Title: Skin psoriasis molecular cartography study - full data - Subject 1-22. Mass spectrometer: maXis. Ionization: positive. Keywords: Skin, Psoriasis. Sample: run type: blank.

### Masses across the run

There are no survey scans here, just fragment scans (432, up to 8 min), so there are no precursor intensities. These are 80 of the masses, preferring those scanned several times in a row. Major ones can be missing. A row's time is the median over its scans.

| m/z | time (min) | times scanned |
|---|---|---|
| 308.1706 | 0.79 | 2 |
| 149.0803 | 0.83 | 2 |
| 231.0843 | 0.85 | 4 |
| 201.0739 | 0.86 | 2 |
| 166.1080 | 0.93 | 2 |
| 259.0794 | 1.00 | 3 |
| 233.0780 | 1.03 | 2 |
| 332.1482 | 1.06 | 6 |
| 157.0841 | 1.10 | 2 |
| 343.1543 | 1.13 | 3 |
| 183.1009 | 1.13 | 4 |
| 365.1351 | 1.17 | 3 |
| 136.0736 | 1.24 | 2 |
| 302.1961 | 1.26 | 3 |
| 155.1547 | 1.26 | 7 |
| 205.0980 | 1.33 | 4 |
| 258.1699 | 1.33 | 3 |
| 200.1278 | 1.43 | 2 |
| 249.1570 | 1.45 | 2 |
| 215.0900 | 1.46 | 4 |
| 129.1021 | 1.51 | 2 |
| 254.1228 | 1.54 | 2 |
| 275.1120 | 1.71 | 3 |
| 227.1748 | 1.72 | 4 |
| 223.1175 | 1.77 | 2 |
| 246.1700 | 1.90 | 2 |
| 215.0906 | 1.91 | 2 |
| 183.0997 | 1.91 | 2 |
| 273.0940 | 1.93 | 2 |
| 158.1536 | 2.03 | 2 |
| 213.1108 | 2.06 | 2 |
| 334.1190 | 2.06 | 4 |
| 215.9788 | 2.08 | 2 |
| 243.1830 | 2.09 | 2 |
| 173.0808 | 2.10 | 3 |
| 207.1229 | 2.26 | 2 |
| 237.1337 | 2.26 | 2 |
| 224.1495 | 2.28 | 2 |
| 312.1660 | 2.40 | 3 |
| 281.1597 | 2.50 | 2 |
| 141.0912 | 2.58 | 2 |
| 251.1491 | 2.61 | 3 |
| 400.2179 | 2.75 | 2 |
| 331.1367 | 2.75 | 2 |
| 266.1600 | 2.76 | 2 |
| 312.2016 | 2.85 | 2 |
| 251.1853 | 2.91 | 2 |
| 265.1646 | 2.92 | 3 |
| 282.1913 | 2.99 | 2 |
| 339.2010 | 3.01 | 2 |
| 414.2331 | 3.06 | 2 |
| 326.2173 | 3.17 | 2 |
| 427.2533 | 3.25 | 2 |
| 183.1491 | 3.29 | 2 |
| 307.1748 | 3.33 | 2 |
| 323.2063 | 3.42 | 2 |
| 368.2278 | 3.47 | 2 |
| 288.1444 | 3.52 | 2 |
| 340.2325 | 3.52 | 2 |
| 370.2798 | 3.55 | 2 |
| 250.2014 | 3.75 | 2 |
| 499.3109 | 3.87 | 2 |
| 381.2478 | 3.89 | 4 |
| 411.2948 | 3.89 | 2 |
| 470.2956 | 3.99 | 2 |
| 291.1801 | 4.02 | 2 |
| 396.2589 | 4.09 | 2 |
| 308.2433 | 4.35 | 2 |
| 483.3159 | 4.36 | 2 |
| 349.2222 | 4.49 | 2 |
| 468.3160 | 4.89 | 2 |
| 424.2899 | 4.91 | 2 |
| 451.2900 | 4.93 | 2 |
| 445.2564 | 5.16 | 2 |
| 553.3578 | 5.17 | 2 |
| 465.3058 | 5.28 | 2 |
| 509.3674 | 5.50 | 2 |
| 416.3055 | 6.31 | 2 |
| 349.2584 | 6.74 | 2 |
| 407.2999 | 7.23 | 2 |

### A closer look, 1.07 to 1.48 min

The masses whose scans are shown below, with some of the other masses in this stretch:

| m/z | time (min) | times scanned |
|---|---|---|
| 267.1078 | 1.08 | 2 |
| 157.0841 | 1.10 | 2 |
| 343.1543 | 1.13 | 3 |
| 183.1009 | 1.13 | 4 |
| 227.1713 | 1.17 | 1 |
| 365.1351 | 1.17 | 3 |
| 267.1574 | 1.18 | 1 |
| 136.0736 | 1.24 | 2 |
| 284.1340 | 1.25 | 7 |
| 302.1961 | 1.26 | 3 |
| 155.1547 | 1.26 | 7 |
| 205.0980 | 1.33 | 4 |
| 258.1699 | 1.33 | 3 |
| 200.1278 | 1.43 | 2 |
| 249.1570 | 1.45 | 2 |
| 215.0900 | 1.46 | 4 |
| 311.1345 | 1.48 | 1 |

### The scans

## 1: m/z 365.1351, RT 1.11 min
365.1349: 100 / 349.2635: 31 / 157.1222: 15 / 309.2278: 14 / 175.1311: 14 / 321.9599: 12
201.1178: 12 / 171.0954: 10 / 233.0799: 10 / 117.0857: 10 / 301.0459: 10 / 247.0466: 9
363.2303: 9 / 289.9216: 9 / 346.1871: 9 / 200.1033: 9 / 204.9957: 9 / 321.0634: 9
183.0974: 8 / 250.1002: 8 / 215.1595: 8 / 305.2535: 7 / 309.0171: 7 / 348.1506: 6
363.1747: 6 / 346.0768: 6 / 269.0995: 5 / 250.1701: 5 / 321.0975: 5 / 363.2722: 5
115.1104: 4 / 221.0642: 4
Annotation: Best ion formula, uncertain: C20H22NaO5+. This ion alone may not settle the call.

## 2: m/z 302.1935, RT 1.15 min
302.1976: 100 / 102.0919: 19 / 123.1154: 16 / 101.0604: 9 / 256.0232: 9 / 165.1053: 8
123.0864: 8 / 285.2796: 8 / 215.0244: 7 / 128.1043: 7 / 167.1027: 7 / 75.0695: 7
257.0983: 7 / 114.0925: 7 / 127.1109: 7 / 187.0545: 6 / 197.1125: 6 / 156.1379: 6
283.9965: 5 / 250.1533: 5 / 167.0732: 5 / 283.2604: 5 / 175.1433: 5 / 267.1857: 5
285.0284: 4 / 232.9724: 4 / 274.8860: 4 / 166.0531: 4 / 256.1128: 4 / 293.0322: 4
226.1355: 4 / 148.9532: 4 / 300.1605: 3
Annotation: Small ions: 102.0919 C5H12NO+, 101.0604 C5H9O2+.

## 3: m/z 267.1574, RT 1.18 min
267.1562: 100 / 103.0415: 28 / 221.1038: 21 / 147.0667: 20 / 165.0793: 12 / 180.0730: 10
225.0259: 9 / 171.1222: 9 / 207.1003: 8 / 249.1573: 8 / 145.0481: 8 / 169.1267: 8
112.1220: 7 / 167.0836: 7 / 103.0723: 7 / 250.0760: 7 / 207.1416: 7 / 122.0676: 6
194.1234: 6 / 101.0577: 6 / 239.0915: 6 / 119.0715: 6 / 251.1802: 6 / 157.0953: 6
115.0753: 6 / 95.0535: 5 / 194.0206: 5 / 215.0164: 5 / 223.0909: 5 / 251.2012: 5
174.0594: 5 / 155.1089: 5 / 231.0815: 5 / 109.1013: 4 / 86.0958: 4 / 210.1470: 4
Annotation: Small ions: 109.1013 C8H13+, 86.0958 C5H12N+.

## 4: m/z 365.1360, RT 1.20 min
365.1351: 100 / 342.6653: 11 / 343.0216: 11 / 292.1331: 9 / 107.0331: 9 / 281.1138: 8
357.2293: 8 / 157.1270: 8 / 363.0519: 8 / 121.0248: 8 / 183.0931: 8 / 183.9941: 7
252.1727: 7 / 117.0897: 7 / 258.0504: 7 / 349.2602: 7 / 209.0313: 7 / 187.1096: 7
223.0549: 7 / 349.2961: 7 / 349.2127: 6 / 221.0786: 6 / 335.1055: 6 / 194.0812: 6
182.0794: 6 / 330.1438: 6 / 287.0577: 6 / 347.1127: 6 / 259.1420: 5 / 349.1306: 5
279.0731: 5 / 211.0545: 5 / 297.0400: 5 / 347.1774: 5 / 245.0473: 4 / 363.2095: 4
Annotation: Best ion formula, uncertain: C20H22NaO5+. This ion alone may not settle the call.

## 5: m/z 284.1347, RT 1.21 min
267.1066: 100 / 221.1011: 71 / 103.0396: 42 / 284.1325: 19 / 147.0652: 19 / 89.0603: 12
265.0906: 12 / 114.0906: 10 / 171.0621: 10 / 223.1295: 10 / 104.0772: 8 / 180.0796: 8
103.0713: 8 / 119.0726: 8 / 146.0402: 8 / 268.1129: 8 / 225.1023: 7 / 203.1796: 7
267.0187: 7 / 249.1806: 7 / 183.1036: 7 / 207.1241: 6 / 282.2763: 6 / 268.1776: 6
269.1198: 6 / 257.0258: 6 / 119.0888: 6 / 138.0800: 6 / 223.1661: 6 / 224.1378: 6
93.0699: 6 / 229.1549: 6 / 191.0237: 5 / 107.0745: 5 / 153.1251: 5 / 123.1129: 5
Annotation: Best ion formula, uncertain: C11H18N5O4+. This scan alone may not settle the call. Estimated probability 0.83.
Assigned peaks:
- 89.0603: C4H9O2+
- 93.0699: C7H9+
- 103.0396: C4H7O3+
- 114.0906: C6H12NO+
- 207.1241: C10H15N4O+ loss of CH3NO3
- 267.1066: C11H15N4O4+ loss of NH3
- 284.1325: C11H18N5O4+ (precursor)

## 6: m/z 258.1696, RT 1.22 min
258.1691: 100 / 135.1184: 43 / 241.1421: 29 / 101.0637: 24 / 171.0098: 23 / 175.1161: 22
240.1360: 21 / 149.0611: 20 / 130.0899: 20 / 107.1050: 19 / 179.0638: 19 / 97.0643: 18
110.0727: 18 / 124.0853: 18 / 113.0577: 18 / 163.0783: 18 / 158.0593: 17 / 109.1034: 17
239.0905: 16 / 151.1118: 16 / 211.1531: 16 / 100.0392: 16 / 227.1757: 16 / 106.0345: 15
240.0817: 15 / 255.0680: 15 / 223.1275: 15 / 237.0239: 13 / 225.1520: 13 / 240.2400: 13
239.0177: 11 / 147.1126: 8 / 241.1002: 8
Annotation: Best ion formula, uncertain: C13H24NO4+.

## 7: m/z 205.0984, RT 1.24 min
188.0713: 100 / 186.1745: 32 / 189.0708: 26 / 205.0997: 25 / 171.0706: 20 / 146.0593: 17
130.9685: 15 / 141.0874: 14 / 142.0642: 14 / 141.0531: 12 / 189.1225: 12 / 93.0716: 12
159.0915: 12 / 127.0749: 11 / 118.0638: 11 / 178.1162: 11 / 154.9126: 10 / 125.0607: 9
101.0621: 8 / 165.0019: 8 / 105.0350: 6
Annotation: Best ion formula, uncertain: C11H13N2O2+. Estimated probability 0.79.
Assigned peaks:
- 118.0638: C8H8N+ loss of C3H5NO2
- 125.0607: C7H9O2+ loss of C4H4N2
- 127.0749: C7H11O2+ loss of C4H2N2
- 142.0642: C10H8N+ loss of CH5NO2
- 146.0593: C9H8NO+ loss of C2H5NO
- 159.0915: C10H11N2+ loss of CH2O2
- 188.0713: C11H10NO2+ loss of NH3
Chance of each structure for C11H12N2O2 [M+H]+:
- Tryptophan, NC(Cc1c[nH]c2ccccc12)C(=O)O, p=28%
- none of these, p=72%

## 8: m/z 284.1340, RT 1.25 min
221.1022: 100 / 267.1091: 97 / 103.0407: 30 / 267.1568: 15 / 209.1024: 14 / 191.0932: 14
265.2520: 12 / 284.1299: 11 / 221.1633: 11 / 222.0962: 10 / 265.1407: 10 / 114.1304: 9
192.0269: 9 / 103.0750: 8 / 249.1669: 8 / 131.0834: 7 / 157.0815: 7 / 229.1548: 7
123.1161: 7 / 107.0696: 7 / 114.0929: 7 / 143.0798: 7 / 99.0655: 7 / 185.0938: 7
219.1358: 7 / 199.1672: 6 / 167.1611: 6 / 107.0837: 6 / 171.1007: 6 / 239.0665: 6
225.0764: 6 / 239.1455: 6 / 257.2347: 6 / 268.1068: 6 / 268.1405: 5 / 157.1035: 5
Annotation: Best ion formula, uncertain: C11H18N5O4+. Estimated probability 0.85.
Assigned peaks:
- 103.0407: C7H5N+•
- 103.0750: C5H11O2+
- 107.0696: C4H11O3+
- 191.0932: C9H11N4O+ loss of C2H7NO3
- 209.1024: C9H13N4O2+ loss of C2H5NO2
- 221.1022: C10H13N4O2+ loss of CH5NO2
- 267.1091: C11H15N4O4+ loss of NH3

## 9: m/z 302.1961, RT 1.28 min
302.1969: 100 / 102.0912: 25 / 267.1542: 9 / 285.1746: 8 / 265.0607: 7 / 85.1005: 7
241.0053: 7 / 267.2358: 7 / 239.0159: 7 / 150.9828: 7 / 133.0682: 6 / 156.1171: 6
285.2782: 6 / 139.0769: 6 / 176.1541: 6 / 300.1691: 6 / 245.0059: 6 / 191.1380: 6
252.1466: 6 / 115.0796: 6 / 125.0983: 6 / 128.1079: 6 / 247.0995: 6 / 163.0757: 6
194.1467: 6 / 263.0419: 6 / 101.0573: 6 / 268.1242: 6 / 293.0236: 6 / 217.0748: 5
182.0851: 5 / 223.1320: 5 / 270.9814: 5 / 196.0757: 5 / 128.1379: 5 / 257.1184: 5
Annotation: Best ion formula, uncertain: C15H28NO5+. This scan alone may not settle the call.

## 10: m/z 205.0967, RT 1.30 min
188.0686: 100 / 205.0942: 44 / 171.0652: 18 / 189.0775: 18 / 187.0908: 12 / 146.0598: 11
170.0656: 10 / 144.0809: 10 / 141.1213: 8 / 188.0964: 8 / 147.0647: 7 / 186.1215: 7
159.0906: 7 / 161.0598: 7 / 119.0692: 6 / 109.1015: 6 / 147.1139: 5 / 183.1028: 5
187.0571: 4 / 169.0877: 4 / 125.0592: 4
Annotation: C11H13N2O2+; most likely C11H12N2O2 as [M+H]+. No structure assigned.

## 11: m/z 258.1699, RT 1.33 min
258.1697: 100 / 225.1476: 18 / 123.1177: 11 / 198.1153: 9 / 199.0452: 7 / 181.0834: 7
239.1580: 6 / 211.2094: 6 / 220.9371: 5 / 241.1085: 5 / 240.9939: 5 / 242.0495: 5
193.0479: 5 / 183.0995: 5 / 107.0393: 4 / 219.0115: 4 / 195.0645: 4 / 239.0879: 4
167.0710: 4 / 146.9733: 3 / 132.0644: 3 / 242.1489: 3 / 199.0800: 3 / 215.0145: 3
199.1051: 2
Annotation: Best ion formula, uncertain: C13H24NO4+. This scan alone may not settle the call.

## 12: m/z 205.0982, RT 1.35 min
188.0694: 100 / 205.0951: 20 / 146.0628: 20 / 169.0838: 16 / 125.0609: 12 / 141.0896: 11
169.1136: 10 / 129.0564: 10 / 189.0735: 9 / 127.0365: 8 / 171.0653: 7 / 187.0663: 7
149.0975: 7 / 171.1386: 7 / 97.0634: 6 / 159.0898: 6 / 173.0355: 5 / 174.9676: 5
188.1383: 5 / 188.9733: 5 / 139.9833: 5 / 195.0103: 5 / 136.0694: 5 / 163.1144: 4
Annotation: C11H13N2O2+; most likely C11H12N2O2 as [M+H]+. No structure assigned. Estimated probability 0.81.
Assigned peaks:
- 188.0694: C11H10NO2+ loss of NH3
- 205.0951: C11H13N2O2+ (precursor)

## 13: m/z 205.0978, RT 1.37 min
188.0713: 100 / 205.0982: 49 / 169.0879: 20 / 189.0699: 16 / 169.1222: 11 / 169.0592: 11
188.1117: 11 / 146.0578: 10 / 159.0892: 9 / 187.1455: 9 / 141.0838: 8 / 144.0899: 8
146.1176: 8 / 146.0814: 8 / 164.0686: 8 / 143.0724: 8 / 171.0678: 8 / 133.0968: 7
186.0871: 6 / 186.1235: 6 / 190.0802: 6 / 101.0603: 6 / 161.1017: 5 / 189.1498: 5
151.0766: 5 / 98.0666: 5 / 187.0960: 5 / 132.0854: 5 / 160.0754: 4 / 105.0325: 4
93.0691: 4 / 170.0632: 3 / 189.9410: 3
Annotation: C11H13N2O2+; most likely C11H12N2O2 as [M+H]+. No structure assigned. Estimated probability 0.87.
Assigned peaks:
- 93.0691: C7H9+
- 101.0603: C5H9O2+
- 105.0325: C7H5O+
- 160.0754: C10H10NO+ loss of CH3NO
- 188.0713: C11H10NO2+ loss of NH3
- 205.0982: C11H13N2O2+ (precursor)

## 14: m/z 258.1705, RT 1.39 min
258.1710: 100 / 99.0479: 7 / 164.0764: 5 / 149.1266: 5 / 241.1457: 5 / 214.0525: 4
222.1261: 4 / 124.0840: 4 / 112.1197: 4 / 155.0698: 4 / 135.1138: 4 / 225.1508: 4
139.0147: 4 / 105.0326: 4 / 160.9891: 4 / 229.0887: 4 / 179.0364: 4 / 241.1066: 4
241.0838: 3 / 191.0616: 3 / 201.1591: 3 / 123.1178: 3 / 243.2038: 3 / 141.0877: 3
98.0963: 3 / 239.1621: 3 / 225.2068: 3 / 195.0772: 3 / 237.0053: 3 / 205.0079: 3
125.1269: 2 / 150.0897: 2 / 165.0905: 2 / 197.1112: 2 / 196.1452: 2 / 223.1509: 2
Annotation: Best ion formula, uncertain: C13H24NO4+. This scan alone may not settle the call.

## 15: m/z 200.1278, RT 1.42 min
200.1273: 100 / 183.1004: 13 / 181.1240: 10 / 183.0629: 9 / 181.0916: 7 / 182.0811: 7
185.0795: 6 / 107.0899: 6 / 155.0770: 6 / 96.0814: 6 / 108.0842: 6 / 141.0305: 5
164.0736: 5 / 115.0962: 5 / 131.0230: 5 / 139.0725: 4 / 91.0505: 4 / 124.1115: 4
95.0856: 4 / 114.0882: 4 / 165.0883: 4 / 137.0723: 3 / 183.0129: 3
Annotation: Best ion formula, uncertain: C10H18NO3+.

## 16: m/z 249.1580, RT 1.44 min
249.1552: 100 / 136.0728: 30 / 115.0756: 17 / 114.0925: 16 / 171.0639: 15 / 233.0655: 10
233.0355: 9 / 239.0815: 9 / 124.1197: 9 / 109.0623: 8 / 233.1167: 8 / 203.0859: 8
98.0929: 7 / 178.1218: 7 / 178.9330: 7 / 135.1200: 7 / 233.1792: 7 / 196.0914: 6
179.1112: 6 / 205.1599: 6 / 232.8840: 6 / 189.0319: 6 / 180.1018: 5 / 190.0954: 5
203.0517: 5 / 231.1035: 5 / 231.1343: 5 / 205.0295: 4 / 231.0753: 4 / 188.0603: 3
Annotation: Best ion formula, uncertain: C12H22N2NaO2+. This ion alone may not settle the call.

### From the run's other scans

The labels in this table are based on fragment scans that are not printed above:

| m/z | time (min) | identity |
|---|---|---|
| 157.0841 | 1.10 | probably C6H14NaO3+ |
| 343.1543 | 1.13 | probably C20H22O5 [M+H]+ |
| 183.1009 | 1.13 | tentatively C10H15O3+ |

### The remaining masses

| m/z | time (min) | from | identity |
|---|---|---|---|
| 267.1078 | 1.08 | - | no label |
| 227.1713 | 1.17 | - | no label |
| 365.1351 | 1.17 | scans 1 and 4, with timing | probably [M+Na]+ of the molecule that gives 343.1543 (C20H22O5) |
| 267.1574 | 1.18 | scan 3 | no label |
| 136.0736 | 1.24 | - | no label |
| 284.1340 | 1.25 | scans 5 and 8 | tentatively C11H18N5O4+ |
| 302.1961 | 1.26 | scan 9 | tentatively C15H28NO5+ |
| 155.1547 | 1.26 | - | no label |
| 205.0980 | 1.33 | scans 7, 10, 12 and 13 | probably C11H12N2O2 [M+H]+ |
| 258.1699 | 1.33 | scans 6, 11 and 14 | tentatively C13H24NO4+ |
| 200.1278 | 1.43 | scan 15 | tentatively C10H18NO3+ |
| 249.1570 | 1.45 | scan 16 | tentatively C12H22N2NaO2+ |
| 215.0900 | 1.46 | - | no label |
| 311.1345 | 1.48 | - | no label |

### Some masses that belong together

- At 1.13 min, 2 masses probably come from one molecule, C20H22O5: 343.1543 [M+H]+ and 365.1351 [M+Na]+.